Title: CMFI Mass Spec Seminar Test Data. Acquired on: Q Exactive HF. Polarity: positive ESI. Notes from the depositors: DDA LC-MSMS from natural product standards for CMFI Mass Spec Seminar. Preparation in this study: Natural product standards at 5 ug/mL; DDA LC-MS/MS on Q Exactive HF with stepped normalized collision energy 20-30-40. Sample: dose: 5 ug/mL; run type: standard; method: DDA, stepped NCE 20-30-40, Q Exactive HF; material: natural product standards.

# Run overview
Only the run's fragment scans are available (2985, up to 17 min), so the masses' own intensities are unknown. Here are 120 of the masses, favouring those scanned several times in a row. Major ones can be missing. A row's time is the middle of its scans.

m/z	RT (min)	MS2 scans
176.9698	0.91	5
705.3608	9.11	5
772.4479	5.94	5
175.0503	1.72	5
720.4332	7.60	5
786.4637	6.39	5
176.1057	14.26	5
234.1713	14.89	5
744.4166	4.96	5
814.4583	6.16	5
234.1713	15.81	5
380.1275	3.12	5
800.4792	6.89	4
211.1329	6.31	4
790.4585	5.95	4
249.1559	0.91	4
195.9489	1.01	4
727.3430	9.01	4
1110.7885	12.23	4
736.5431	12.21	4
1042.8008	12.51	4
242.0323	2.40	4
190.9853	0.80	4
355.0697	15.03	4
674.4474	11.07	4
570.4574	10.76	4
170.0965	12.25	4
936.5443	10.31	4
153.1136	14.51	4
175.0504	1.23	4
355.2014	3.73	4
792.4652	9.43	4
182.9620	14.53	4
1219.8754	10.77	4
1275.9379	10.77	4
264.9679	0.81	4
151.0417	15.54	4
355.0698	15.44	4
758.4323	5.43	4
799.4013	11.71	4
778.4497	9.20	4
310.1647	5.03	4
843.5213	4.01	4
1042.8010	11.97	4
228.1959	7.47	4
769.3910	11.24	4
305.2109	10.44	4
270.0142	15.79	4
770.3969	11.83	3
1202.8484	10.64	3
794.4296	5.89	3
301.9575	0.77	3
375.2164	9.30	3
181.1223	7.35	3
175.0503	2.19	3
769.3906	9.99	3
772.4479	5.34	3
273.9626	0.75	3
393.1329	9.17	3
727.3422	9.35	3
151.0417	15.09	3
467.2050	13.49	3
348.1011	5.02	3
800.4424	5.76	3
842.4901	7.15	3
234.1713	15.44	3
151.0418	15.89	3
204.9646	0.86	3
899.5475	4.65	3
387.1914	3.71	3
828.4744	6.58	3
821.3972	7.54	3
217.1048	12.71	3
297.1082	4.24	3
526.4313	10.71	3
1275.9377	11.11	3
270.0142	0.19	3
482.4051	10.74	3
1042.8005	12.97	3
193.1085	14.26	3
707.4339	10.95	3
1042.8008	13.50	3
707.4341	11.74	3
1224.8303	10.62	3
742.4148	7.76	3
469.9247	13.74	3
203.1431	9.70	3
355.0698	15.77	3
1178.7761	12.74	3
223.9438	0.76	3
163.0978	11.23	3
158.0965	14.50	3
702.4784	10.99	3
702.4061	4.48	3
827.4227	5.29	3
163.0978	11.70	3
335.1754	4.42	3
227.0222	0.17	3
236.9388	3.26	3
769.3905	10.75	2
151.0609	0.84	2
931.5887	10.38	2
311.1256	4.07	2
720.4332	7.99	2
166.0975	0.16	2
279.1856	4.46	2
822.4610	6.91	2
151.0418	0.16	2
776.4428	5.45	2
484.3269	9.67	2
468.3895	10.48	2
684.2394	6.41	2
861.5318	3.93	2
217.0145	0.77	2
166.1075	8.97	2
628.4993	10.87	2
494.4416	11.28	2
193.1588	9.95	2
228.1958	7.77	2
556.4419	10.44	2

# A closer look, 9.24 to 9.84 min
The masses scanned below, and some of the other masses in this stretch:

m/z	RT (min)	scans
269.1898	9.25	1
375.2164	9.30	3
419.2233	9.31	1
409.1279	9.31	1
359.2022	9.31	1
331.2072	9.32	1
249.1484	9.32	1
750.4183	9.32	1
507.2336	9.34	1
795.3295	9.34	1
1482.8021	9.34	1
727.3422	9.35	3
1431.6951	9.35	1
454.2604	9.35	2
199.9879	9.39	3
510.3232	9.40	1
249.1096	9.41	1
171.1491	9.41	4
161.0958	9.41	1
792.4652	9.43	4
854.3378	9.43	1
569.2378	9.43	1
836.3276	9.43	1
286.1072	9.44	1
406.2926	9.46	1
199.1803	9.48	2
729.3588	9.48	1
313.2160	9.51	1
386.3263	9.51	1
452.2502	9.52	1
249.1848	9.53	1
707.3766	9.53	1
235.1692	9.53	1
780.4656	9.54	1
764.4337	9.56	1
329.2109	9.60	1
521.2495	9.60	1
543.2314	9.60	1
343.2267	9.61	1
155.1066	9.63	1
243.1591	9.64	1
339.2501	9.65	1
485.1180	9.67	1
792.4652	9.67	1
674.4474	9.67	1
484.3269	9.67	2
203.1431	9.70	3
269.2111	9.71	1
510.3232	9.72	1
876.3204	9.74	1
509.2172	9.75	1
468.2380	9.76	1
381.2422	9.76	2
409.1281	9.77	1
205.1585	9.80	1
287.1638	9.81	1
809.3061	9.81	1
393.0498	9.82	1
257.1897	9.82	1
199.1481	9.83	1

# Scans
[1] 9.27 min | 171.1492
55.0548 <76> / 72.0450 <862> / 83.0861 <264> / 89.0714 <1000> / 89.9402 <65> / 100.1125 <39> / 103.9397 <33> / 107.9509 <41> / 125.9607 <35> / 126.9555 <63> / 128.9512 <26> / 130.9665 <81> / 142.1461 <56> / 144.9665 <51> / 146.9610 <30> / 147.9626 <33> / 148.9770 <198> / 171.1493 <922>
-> C9H19N2O+; most likely C9H18N2O as [M+H]+. No structure assigned.
Ranked candidates for C9H18N2O [M+H]+:
- 3-Cyclohexyl-1,1-dimethylurea, CN(C)C(=O)NC1CCCCC1: 14%
- other: 86%
Peak formulas, by exact mass:
- 55.0548 C4H7+ (C5H12N2O lost)
- 72.0450 C3H6NO+ (C6H13N lost)
- 83.0861 C6H11+ (C3H8N2O lost)
- 89.0714 C3H9N2O+ (C6H10 lost)
- 171.1493 C9H19N2O+ precursor

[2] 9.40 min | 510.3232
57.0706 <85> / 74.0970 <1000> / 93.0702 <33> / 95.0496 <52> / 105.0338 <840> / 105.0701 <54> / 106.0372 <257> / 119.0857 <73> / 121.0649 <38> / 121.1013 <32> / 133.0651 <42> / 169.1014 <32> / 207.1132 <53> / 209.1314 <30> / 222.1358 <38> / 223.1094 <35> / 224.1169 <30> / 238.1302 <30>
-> Small ions: 119.0857 C9H11+, 105.0701 C8H9+, 95.0496 C6H7O+.

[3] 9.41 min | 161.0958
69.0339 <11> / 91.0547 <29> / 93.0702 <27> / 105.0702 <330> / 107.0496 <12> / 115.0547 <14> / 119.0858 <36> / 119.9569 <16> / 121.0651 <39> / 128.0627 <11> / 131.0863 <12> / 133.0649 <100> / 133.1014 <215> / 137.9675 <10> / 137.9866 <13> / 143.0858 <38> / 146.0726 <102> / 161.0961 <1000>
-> Composition C11H13O+; not identified further.
Peak formulas, by exact mass:
- 91.0547 C7H7+ (C4H6O lost)
- 93.0702 C7H9+ (C4H4O lost)
- 105.0702 C8H9+ (C3H4O lost)
- 115.0547 C9H7+ (C2H6O lost)
- 119.0858 C9H11+ (C2H2O lost)
- 121.0651 C8H9O+ (C3H4 lost)
- 133.0649 C9H9O+ (C2H4 lost)
- 133.1014 C10H13+ (CO lost)
- 143.0858 C11H11+ (H2O lost)
- 146.0726 C10H10O+•
- 161.0961 C11H13O+ precursor

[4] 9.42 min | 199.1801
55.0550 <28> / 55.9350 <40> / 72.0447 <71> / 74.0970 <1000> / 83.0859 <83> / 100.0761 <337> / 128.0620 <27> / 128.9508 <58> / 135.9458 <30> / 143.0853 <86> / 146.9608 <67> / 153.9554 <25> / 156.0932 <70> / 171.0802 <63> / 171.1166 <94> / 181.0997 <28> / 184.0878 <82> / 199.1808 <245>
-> C11H23N2O+; most likely C11H22N2O as [M+H]+. No structure assigned.
Ranked candidates for C11H22N2O [M+H]+:
- 3-cyclohexyl-1,1-diethylurea, CCN(CC)C(=O)NC1CCCCC1: 16%
- other: 84%
Peak formulas, by exact mass:
- 72.0447 C3H6NO+ (C8H17N lost)
- 74.0970 C4H12N+ (C7H11NO lost)
- 83.0859 C6H11+ (C5H12N2O lost)
- 100.0761 C5H10NO+ (C6H13N lost)
- 199.1808 C11H23N2O+ precursor

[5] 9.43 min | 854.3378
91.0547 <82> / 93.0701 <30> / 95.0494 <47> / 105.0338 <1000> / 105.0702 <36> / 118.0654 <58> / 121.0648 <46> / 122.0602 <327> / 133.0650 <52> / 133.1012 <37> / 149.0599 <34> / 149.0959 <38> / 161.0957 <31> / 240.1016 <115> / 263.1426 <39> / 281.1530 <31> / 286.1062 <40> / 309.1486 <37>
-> [M+H]+ of C47H51NO14; best candidate, uncertain: Paclitaxel, CC(=O)OC1C(=O)C2(C)C(O)CC3OCC3(OC(C)=O)C2C(OC(=O)c2ccccc2)C2(O)CC(OC(=O)C(O)C(NC(=O)c3ccccc3)c3ccccc3)C(C)=C1C2(C)C. Class: Prenol lipids.
Ranked candidates for C47H51NO14 [M+H]+:
- Paclitaxel, CC(=O)OC1C(=O)C2(C)C(O)CC3OCC3(OC(C)=O)C2C(OC(=O)c2ccccc2)C2(O)CC(OC(=O)C(O)C(NC(=O)c3ccccc3)c3ccccc3)C(C)=C1C2(C)C: 53%
- CC(=O)OC1C(=O)C2(C)C(O)CC3OCC3(OC(=O)c3ccccc3)C2C(OC(C)=O)C2(O)CC(OC(=O)C(O)C(NC(=O)c3ccccc3)c3ccccc3)C(C)=C1C2(C)C: 5%
- other: 42%
Peak formulas, by exact mass:
- 91.0547 C7H7+
- 95.0494 C6H7O+
- 105.0338 C7H5O+
- 118.0654 C8H8N+
- 121.0648 C8H9O+
- 122.0602 C7H8NO+
- 133.0650 C9H9O+
- 240.1016 C15H14NO2+

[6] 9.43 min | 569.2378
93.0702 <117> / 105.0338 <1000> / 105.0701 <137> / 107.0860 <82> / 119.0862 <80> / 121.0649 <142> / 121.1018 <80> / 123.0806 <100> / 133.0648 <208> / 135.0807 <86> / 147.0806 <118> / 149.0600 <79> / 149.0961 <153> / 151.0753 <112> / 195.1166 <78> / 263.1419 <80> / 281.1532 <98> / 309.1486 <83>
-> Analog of Baccatin III (CC(=O)OC1=C2C(C)C(O)CC(O)(C(OC(=O)c3ccccc3)C3C4(OC(C)=O)COC4CC(O)C3(C)C1=O)C2(C)C); mass difference -18.0106, -H2O. (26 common, 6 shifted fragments) That gives C31H37O10+. The link is tentative.
Peak formulas, by exact mass:
- 93.0702 C7H9+
- 105.0338 C7H5O+
- 105.0701 C8H9+
- 107.0860 C8H11+
- 119.0862 C9H11+
- 121.0649 C8H9O+
- 121.1018 C9H13+
- 123.0806 C8H11O+
- 133.0648 C9H9O+
- 135.0807 C9H11O+
- 147.0806 C10H11O+
- 149.0600 C9H9O2+
- 149.0961 C10H13O+
- 151.0753 C9H11O2+
- 195.1166 C15H15+
- 281.1532 C19H21O2+
- 309.1486 C20H21O3+

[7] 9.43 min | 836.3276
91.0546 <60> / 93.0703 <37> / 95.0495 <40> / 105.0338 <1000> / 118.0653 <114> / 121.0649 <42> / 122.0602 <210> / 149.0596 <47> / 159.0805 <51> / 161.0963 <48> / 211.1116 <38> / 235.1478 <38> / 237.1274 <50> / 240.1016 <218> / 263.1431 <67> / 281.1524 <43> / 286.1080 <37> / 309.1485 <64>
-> Comes out with scan 5, and together they fit one molecule, C47H51NO14, as [M+H]+ there and [M+H-H2O]+ here. So this ion is probably C47H50NO13+.
Peak formulas, by exact mass:
- 91.0546 C7H7+
- 93.0703 C7H9+
- 95.0495 C6H7O+
- 105.0338 C7H5O+
- 118.0653 C8H8N+
- 121.0649 C8H9O+
- 122.0602 C7H8NO+
- 149.0596 C9H9O2+
- 159.0805 C11H11O+
- 161.0963 C11H13O+
- 211.1116 C15H15O+
- 235.1478 C18H19+
- 237.1274 C17H17O+
- 240.1016 C15H14NO2+
- 263.1431 C19H19O+
- 286.1080 C16H16NO4+
- 309.1485 C20H21O3+

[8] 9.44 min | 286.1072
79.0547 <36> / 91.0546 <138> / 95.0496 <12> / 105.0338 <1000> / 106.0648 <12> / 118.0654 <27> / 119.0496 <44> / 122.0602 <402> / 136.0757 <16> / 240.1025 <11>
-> Neutral formula C16H15NO4 ([M+H]+); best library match N-Benzoyl-(2R,3S)-3-phenylisoserine, SMILES O=C(NC(c1ccccc1)C(O)C(=O)O)c1ccccc1. Compound class: Benzenoids / Benzene and substituted derivatives.
Peak formulas, by exact mass:
- 79.0547 C6H7+ from *c1ccccc1
- 91.0546 C7H7+ benzyl/tropylium
- 95.0496 C6H7O+ (C10H9NO3 lost)
- 105.0338 C7H5O+ benzoyl
- 106.0648 C7H8N+ (C9H8O4 lost)
- 118.0654 C8H8N+ (C8H8O4 lost)
- 119.0496 C8H7O+ (C8H9NO3 lost)
- 122.0602 C7H8NO+ from *NC(=O)c1ccccc1
- 136.0757 C8H10NO+ (C8H6O3 lost)
- 240.1025 C15H14NO2+ (CH2O2 lost)

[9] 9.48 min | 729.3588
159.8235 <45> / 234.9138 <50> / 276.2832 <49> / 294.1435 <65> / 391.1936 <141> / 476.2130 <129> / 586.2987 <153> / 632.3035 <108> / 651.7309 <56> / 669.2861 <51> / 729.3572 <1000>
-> C37H50N6NaO8+; most likely C37H50N6O8 as [M+Na]+. No structure assigned.
Ranked candidates for C37H50N6O8 [M+Na]+:
- CCCC=CC=CC(=O)NC(Cc1ccccc1)C(=O)NC1COC(=O)C2CCCN2C(=O)C(C)NC(=O)C(C)N(C)C(=O)C2CCCN2C1=O (in silico): 14%
- other: 86%
Peak formulas, by exact mass:
- 294.1435 C12H21N3NaO4+
- 391.1936 C14H27N6O7+
- 729.3572 C37H50N6NaO8+ precursor

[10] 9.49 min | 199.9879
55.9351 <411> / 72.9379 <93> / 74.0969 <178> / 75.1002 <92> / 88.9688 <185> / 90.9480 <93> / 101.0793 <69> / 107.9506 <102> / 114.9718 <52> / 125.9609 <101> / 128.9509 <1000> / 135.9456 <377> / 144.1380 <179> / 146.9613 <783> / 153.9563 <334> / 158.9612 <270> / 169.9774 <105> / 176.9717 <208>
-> Reads as inorganic or metal-containing ion.

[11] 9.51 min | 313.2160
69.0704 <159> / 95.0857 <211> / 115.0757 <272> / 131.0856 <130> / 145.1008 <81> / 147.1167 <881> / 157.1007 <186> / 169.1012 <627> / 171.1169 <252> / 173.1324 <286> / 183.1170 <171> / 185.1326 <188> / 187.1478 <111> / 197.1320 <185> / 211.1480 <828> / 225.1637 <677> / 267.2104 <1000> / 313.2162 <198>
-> Composition C21H29O2+; not identified further. Class: Prenol lipids.
Peak formulas, by exact mass:
- 69.0704 C5H9+
- 95.0857 C7H11+
- 115.0757 C6H11O2+ (C15H18 lost)
- 131.0856 C10H11+ (C11H18O2 lost)
- 145.1008 C11H13+ (C10H16O2 lost)
- 147.1167 C11H15+ (C10H14O2 lost)
- 157.1007 C12H13+ (C9H16O2 lost)
- 169.1012 C13H13+ (C8H16O2 lost)
- 171.1169 C13H15+ (C8H14O2 lost)
- 173.1324 C13H17+ (C8H12O2 lost)
- 183.1170 C14H15+ (C7H14O2 lost)
- 185.1326 C14H17+ (C7H12O2 lost)
- 187.1478 C14H19+ (C7H10O2 lost)
- 197.1320 C15H17+ (C6H12O2 lost)
- 211.1480 C16H19+ (C5H10O2 lost)
- 225.1637 C17H21+ (C4H8O2 lost)
- 267.2104 C20H27+ (CH2O2 lost)
- 313.2162 C21H29O2+ precursor

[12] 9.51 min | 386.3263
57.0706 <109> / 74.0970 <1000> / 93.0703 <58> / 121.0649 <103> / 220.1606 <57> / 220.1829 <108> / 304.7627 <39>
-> Composition C22H44NO4+; not identified further.
Peak formulas, by exact mass:
- 57.0706 C4H9+
- 74.0970 C4H12N+
- 93.0703 C7H9+
- 121.0649 C8H9O+

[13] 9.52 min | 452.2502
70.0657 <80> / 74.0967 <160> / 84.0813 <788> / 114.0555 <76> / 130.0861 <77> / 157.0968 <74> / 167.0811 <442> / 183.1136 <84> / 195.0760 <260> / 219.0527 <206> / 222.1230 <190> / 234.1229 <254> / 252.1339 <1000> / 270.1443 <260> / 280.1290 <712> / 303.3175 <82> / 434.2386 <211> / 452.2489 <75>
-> Composition C21H34N5O6+; not identified further.
Peak formulas, by exact mass:
- 70.0657 C4H8N+
- 74.0967 C4H12N+
- 84.0813 C5H10N+
- 114.0555 C5H8NO2+
- 130.0861 C6H12NO2+
- 157.0968 C7H13N2O2+
- 167.0811 C8H11N2O2+
- 183.1136 C9H15N2O2+
- 195.0760 C9H11N2O3+
- 219.0527 C11H9NO4+•
- 222.1230 C11H16N3O2+
- 234.1229 C12H16N3O2+
- 252.1339 C12H18N3O3+
- 270.1443 C12H20N3O4+ (C9H14N2O2 lost)
- 280.1290 C13H18N3O4+ (C8H16N2O2 lost)
- 452.2489 C21H34N5O6+ precursor

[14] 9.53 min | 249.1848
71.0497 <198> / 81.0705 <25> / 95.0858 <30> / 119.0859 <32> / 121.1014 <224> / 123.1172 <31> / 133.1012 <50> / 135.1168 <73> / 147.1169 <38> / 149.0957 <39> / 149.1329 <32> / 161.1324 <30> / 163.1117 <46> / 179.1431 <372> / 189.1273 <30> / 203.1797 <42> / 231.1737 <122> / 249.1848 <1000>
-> Composition C16H25O2+; not identified further.
Peak formulas, by exact mass:
- 71.0497 C4H7O+ (C12H18O lost)
- 81.0705 C6H9+ (C10H16O2 lost)
- 95.0858 C7H11+ (C9H14O2 lost)
- 119.0859 C9H11+ (C7H14O2 lost)
- 121.1014 C9H13+ (C7H12O2 lost)
- 123.1172 C9H15+ (C7H10O2 lost)
- 133.1012 C10H13+ (C6H12O2 lost)
- 135.1168 C10H15+ (C6H10O2 lost)
- 147.1169 C11H15+ (C5H10O2 lost)
- 149.0957 C10H13O+ (C6H12O lost)
- 149.1329 C11H17+ (C5H8O2 lost)
- 161.1324 C12H17+ (C4H8O2 lost)
- 163.1117 C11H15O+ (C5H10O lost)
- 179.1431 C12H19O+ (C4H6O lost)
- 189.1273 C13H17O+ (C3H8O lost)
- 203.1797 C15H23+ (CH2O2 lost)
- 231.1737 C16H23O+ (H2O lost)
- 249.1848 C16H25O2+ precursor

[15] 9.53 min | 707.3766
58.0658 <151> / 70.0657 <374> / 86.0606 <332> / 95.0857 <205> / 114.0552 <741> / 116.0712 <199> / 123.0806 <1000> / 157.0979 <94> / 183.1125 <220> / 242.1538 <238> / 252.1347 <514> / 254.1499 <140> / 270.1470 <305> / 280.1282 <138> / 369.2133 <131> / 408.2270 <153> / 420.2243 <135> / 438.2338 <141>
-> Appears at about the same time as scan 9, and the two masses fit one molecule, C37H50N6O8, as [M+Na]+ there and [M+H]+ here. That would make the ion C37H51N6O8+.
Ranked candidates for C37H50N6O8 [M+H]+:
- CCCC=CC=CC(=O)NC(Cc1ccccc1)C(=O)NC1COC(=O)C2CCCN2C(=O)C(C)NC(=O)C(C)N(C)C(=O)C2CCCN2C1=O (in silico): 19%
- other: 81%
Peak formulas, by exact mass:
- 58.0658 C3H8N+
- 70.0657 C4H8N+
- 86.0606 C4H8NO+
- 95.0857 C7H11+
- 114.0552 C5H8NO2+
- 116.0712 C5H10NO2+
- 123.0806 C8H11O+
- 157.0979 C7H13N2O2+
- 183.1125 C9H15N2O2+
- 242.1538 C16H20NO+
- 252.1347 C12H18N3O3+
- 254.1499 C12H20N3O3+
- 280.1282 C11H16N6O3+•
- 369.2133 C17H29N4O5+
- 420.2243 C20H30N5O5+
- 438.2338 C20H32N5O6+

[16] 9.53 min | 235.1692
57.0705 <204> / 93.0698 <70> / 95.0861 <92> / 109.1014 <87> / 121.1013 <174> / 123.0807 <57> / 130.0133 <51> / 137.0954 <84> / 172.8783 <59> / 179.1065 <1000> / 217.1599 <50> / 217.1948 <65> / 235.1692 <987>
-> Tentatively 3,5-Ditert-butyl-4-hydroxybenzaldehyde, CC(C)(C)c1cc(C=O)cc(C(C)(C)C)c1O or a related isomer (C15H22O2, [M+H]+).
Ranked candidates for C15H22O2 [M+H]+:
- 3,5-Ditert-butyl-4-hydroxybenzaldehyde, CC(C)(C)c1cc(C=O)cc(C(C)(C)C)c1O: 41%
- 3,5-Di-tert-butylsalicylaldehyde, CC(C)(C)c1cc(C=O)c(O)c(C(C)(C)C)c1: 6%
- other: 53%
Peak formulas, by exact mass:
- 57.0705 C4H9+ (C11H14O2 lost)
- 93.0698 C7H9+ (C8H14O2 lost)
- 95.0861 C7H11+ (C8H12O2 lost)
- 109.1014 C8H13+ (C7H10O2 lost)
- 121.1013 C9H13+ (C6H10O2 lost)
- 123.0807 C8H11O+ (C7H12O lost)
- 137.0954 C9H13O+ (C6H10O lost)
- 179.1065 C11H15O2+ (C4H8 lost)
- 235.1692 C15H23O2+ precursor

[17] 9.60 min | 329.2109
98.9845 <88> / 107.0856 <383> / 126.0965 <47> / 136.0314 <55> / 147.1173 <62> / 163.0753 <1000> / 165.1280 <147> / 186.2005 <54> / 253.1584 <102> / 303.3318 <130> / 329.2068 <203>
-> Composition C21H29O3+; not identified further.
Peak formulas, by exact mass:
- 107.0856 C8H11+
- 147.1173 C11H15+ (C10H14O3 lost)
- 163.0753 C10H11O2+ (C11H18O lost)
- 165.1280 C11H17O+ (C10H12O2 lost)
- 253.1584 C18H21O+ (C3H8O2 lost)

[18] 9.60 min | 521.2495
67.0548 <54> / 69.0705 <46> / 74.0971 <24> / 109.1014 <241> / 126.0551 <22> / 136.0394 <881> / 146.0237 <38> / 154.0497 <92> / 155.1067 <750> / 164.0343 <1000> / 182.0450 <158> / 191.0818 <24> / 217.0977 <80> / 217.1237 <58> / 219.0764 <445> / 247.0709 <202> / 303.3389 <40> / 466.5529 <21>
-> Neutral formula C26H36N2O9 ([M+H]+); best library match Antimycin A3, SMILES c1cc(NC=O)c(O)c(C(=O)NC2C(=O)OC(C)C(OC(=O)CC(C)C)C(CCCC)C(=O)OC2C)c1. Class: Benzenoids / Benzene and substituted derivatives.
Peak formulas, by exact mass:
- 67.0548 C5H7+
- 109.1014 C8H13+
- 126.0551 C6H8NO2+
- 136.0394 C7H6NO2+ from *c1cccc(NC=O)c1O
- 154.0497 C7H8NO3+
- 155.1067 C9H15O2+
- 164.0343 C8H6NO3+ from *C(=O)c1cccc(NC=O)c1O
- 182.0450 C8H8NO4+
- 219.0764 C11H11N2O3+
- 247.0709 C12H11N2O4+

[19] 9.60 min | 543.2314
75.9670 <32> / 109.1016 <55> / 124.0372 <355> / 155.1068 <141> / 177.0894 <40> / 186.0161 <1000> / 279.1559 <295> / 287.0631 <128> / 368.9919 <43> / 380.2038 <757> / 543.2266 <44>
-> Appears at about the same time as scan 18, and together they fit one molecule, C26H36N2O9, as [M+H]+ there and [M+Na]+ here. Antimycin A3, CCCCC1C(=O)OC(C)C(NC(=O)c2cccc(NC=O)c2O)C(=O)OC(C)C1OC(=O)CC(C)C or a close isomer (C26H36N2O9, [M+Na]+). Class: Benzene and substituted derivatives.
Ranked candidates for C26H36N2O9 [M+Na]+:
- Antimycin A3, CCCCC1C(=O)OC(C)C(NC(=O)c2cccc(NC=O)c2O)C(=O)OC(C)C1OC(=O)CC(C)C: 38%
- Antimycin A3a 2'R-epimer, CCCCC1C(=O)OC(C)C(NC(=O)c2cccc(NC=O)c2O)C(=O)OC(C)C1OC(=O)C(C)CC: 6%
- CCCCOC1C(C)OC(=O)C(NC(=O)c2cccc(NC=O)c2O)C(C)OC(=O)C1CCC1COC1: 6%
- CCCCC1C(=O)OC(C)C(NC(=O)c2ccc(NC=O)c(O)c2)C(=O)OC(C)C1OC(=O)C(C)(C)C: 4%
- other: 46%
Peak formulas, by exact mass:
- 109.1016 C8H13+
- 124.0372 C4H7NNaO2+
- 155.1068 C9H15O2+
- 177.0894 C9H14NaO2+
- 186.0161 C8H5NNaO3+
- 279.1559 C11H23N2O6+
- 287.0631 C12H12N2NaO5+
- 380.2038 C18H31NNaO6+ (C8H5NO3 lost)
- 543.2266 C26H36N2NaO9+ precursor

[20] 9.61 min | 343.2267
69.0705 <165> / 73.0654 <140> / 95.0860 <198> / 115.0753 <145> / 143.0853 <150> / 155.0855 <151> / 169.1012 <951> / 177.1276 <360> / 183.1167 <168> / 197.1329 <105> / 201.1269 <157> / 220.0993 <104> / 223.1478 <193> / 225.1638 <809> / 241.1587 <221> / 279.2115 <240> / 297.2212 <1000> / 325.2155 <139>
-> Composition C22H31O3+; not identified further.
Peak formulas, by exact mass:
- 69.0705 C5H9+
- 73.0654 C4H9O+
- 95.0860 C7H11+
- 115.0753 C6H11O2+
- 143.0853 C11H11+
- 155.0855 C12H11+ (C10H20O3 lost)
- 169.1012 C13H13+ (C9H18O3 lost)
- 177.1276 C12H17O+ (C10H14O2 lost)
- 183.1167 C14H15+ (C8H16O3 lost)
- 197.1329 C15H17+ (C7H14O3 lost)
- 201.1269 C14H17O+ (C8H14O2 lost)
- 223.1478 C17H19+ (C5H12O3 lost)
- 225.1638 C17H21+ (C5H10O3 lost)
- 241.1587 C17H21O+ (C5H10O2 lost)
- 279.2115 C21H27+ (CH2O2 + H2O lost)
- 297.2212 C21H29O+ (CH2O2 lost)
- 325.2155 C22H29O2+ (H2O lost)

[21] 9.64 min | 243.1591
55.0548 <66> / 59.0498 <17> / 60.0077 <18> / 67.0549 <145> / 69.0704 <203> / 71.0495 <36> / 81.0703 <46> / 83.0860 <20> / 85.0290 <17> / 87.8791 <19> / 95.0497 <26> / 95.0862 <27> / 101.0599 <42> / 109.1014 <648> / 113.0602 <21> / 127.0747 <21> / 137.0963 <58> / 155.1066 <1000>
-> C13H23O4+; most likely C13H22O4 as [M+H]+. No structure assigned.
Ranked candidates for C13H22O4 [M+H]+:
- (4-butyl-2-methyl-5-oxooxolan-3-yl) 2-methylpropanoate, CCCCC1C(=O)OC(C)C1OC(=O)C(C)C: 25%
- other: 75%
Peak formulas, by exact mass:
- 55.0548 C4H7+ (C9H16O4 lost)
- 67.0549 C5H7+ (C8H16O4 lost)
- 69.0704 C5H9+ (C8H14O4 lost)
- 81.0703 C6H9+ (C7H14O4 lost)
- 101.0599 C5H9O2+ (C8H14O2 lost)
- 109.1014 C8H13+ (C5H10O4 lost)
- 137.0963 C9H13O+ (C4H10O3 lost)
- 155.1066 C9H15O2+ (C4H8O2 lost)

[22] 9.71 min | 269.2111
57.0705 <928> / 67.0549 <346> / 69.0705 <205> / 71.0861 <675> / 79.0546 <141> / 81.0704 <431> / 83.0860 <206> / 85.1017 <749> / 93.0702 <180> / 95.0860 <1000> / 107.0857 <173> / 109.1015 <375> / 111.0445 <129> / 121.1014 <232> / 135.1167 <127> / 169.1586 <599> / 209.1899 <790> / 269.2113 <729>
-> Composition C16H29O3+; not identified further.
Peak formulas, by exact mass:
- 57.0705 C4H9+
- 67.0549 C5H7+
- 69.0705 C5H9+
- 71.0861 C5H11+ (C11H18O3 lost)
- 79.0546 C6H7+ (C10H22O3 lost)
- 81.0704 C6H9+ (C10H20O3 lost)
- 83.0860 C6H11+ (C10H18O3 lost)
- 85.1017 C6H13+ (C10H16O3 lost)
- 93.0702 C7H9+ (C9H20O3 lost)
- 95.0860 C7H11+ (C9H18O3 lost)
- 107.0857 C8H11+ (C8H18O3 lost)
- 109.1015 C8H13+ (C8H16O3 lost)
- 111.0445 C6H7O2+ (C10H22O lost)
- 121.1014 C9H13+ (C7H16O3 lost)
- 135.1167 C10H15+ (C6H14O3 lost)
- 169.1586 C11H21O+ (C5H8O2 lost)
- 209.1899 C14H25O+ (C2H4O2 lost)
- 269.2113 C16H29O3+ precursor

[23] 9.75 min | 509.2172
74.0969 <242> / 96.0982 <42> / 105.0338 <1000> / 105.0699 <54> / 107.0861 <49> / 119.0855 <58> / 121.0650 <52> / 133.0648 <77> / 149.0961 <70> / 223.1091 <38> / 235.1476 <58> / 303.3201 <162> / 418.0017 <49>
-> Small ions: 149.0961 C10H13O+, 121.0650 C8H9O+, 119.0855 C9H11+, 105.0699 C8H9+, 74.0969 C4H12N+.

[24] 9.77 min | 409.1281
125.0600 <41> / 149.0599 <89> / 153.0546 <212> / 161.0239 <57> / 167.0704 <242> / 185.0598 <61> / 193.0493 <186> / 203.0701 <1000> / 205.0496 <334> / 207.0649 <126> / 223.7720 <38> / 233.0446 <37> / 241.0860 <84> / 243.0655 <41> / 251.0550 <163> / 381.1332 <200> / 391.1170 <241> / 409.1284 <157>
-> Composition C23H21O7+; not identified further.
Peak formulas, by exact mass:
- 125.0600 C7H9O2+
- 149.0599 C9H9O2+
- 153.0546 C8H9O3+
- 161.0239 C9H5O3+
- 167.0704 C9H11O3+
- 185.0598 C12H9O2+
- 193.0493 C10H9O4+
- 203.0701 C12H11O3+
- 205.0496 C11H9O4+
- 207.0649 C11H11O4+
- 241.0860 C15H13O3+ (C8H8O4 lost)
- 243.0655 C14H11O4+ (C9H10O3 lost)
- 251.0550 C12H11O6+ (C11H10O lost)
- 381.1332 C22H21O6+ (CO lost)
- 391.1170 C23H19O6+ (H2O lost)
- 409.1284 C23H21O7+ precursor

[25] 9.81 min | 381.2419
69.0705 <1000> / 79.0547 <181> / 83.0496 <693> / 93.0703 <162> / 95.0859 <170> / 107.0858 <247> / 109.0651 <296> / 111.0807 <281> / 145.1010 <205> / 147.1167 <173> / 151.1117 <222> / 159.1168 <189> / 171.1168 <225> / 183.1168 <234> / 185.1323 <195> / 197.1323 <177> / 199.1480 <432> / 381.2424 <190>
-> Composition C25H33O3+; not identified further.
Peak formulas, by exact mass:
- 69.0705 C5H9+
- 79.0547 C6H7+
- 83.0496 C5H7O+
- 93.0703 C7H9+
- 95.0859 C7H11+
- 107.0858 C8H11+
- 109.0651 C7H9O+
- 111.0807 C7H11O+
- 145.1010 C11H13+
- 147.1167 C11H15+
- 151.1117 C10H15O+
- 159.1168 C12H15+
- 171.1168 C13H15+
- 183.1168 C14H15+ (C11H18O3 lost)
- 185.1323 C14H17+ (C11H16O3 lost)
- 197.1323 C15H17+ (C10H16O3 lost)
- 199.1480 C15H19+ (C10H14O3 lost)
- 381.2424 C25H33O3+ precursor

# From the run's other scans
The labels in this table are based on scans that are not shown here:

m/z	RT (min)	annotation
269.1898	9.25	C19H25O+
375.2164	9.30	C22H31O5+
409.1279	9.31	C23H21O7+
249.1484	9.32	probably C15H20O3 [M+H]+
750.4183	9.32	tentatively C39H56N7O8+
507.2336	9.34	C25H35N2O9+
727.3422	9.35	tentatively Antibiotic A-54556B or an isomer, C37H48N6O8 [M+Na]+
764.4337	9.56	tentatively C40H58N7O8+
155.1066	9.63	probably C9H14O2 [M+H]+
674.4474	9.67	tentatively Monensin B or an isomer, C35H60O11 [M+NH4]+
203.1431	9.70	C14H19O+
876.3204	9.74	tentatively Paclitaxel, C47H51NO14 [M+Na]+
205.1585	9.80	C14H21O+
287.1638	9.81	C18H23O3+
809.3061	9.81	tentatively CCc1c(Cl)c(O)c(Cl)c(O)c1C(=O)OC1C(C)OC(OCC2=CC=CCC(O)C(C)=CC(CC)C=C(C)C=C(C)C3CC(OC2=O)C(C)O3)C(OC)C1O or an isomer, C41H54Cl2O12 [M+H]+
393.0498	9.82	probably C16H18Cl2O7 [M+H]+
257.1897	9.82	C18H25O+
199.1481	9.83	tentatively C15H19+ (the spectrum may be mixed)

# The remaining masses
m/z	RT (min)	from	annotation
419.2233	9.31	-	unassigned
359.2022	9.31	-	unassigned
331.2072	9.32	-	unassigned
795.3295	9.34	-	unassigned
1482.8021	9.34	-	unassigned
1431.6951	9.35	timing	probably [2M+Na]+ of the molecule that gives 727.3422 (tentatively Antibiotic A-54556B or an isomer)
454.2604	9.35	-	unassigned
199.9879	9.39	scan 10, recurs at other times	probably an inorganic or metal-containing ion (perhaps background, or a peak's tail)
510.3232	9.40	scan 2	unassigned
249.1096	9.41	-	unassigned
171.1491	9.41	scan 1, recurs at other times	probably C9H18N2O [M+H]+ (perhaps background, or a peak's tail)
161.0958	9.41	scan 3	C11H13O+
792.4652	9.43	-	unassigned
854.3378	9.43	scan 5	tentatively Paclitaxel, C47H51NO14 [M+H]+
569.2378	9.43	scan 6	C31H37O10+
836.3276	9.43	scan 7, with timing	probably [M+H-H2O]+ of the molecule that gives 854.3378 (tentatively Paclitaxel)
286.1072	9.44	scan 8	putatively N-Benzoyl-(2R,3S)-3-phenylisoserine, C16H15NO4 [M+H]+
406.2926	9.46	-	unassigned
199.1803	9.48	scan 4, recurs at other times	probably C11H22N2O [M+H]+ (perhaps background, or a peak's tail)
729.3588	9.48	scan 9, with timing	probably [M+Na]+ of the molecule that gives 707.3766 (C37H50N6O8)
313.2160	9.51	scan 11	C21H29O2+
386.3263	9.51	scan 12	C22H44NO4+
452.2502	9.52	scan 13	C21H34N5O6+
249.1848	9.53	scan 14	C16H25O2+
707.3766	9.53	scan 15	probably C37H50N6O8 [M+H]+
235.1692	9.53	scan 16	tentatively 3,5-Ditert-butyl-4-hydroxybenzaldehyde or an isomer, C15H22O2 [M+H]+, usually a lab contaminant
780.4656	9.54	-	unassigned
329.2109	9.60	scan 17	C21H29O3+
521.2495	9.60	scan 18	putatively Antimycin A3, C26H36N2O9 [M+H]+
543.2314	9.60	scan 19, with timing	probably [M+Na]+ of the molecule that gives 521.2495 (putatively Antimycin A3)
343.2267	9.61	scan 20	C22H31O3+
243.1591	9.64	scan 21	probably C13H22O4 [M+H]+
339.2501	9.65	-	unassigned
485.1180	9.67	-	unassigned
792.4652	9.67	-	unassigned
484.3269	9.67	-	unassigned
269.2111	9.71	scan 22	C16H29O3+
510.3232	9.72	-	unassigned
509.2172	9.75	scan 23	unassigned
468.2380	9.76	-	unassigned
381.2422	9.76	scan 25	C25H33O3+
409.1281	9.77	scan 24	C23H21O7+

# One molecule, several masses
- At 9.35 min, 2 masses probably come from one molecule, tentatively Antibiotic A-54556B or an isomer (C37H48N6O8): 727.3422 [M+Na]+ and 1431.6951 [2M+Na]+.
- At 9.43 min, 2 masses probably come from one molecule, tentatively Paclitaxel (C47H51NO14): 854.3378 [M+H]+ and 836.3276 [M+H-H2O]+.
- At 9.53 min, 2 masses probably come from one molecule, C37H50N6O8: 707.3766 [M+H]+ and 729.3588 [M+Na]+.
- At 9.60 min, 2 masses probably come from one molecule, putatively Antimycin A3 (C26H36N2O9): 521.2495 [M+H]+ and 543.2314 [M+Na]+.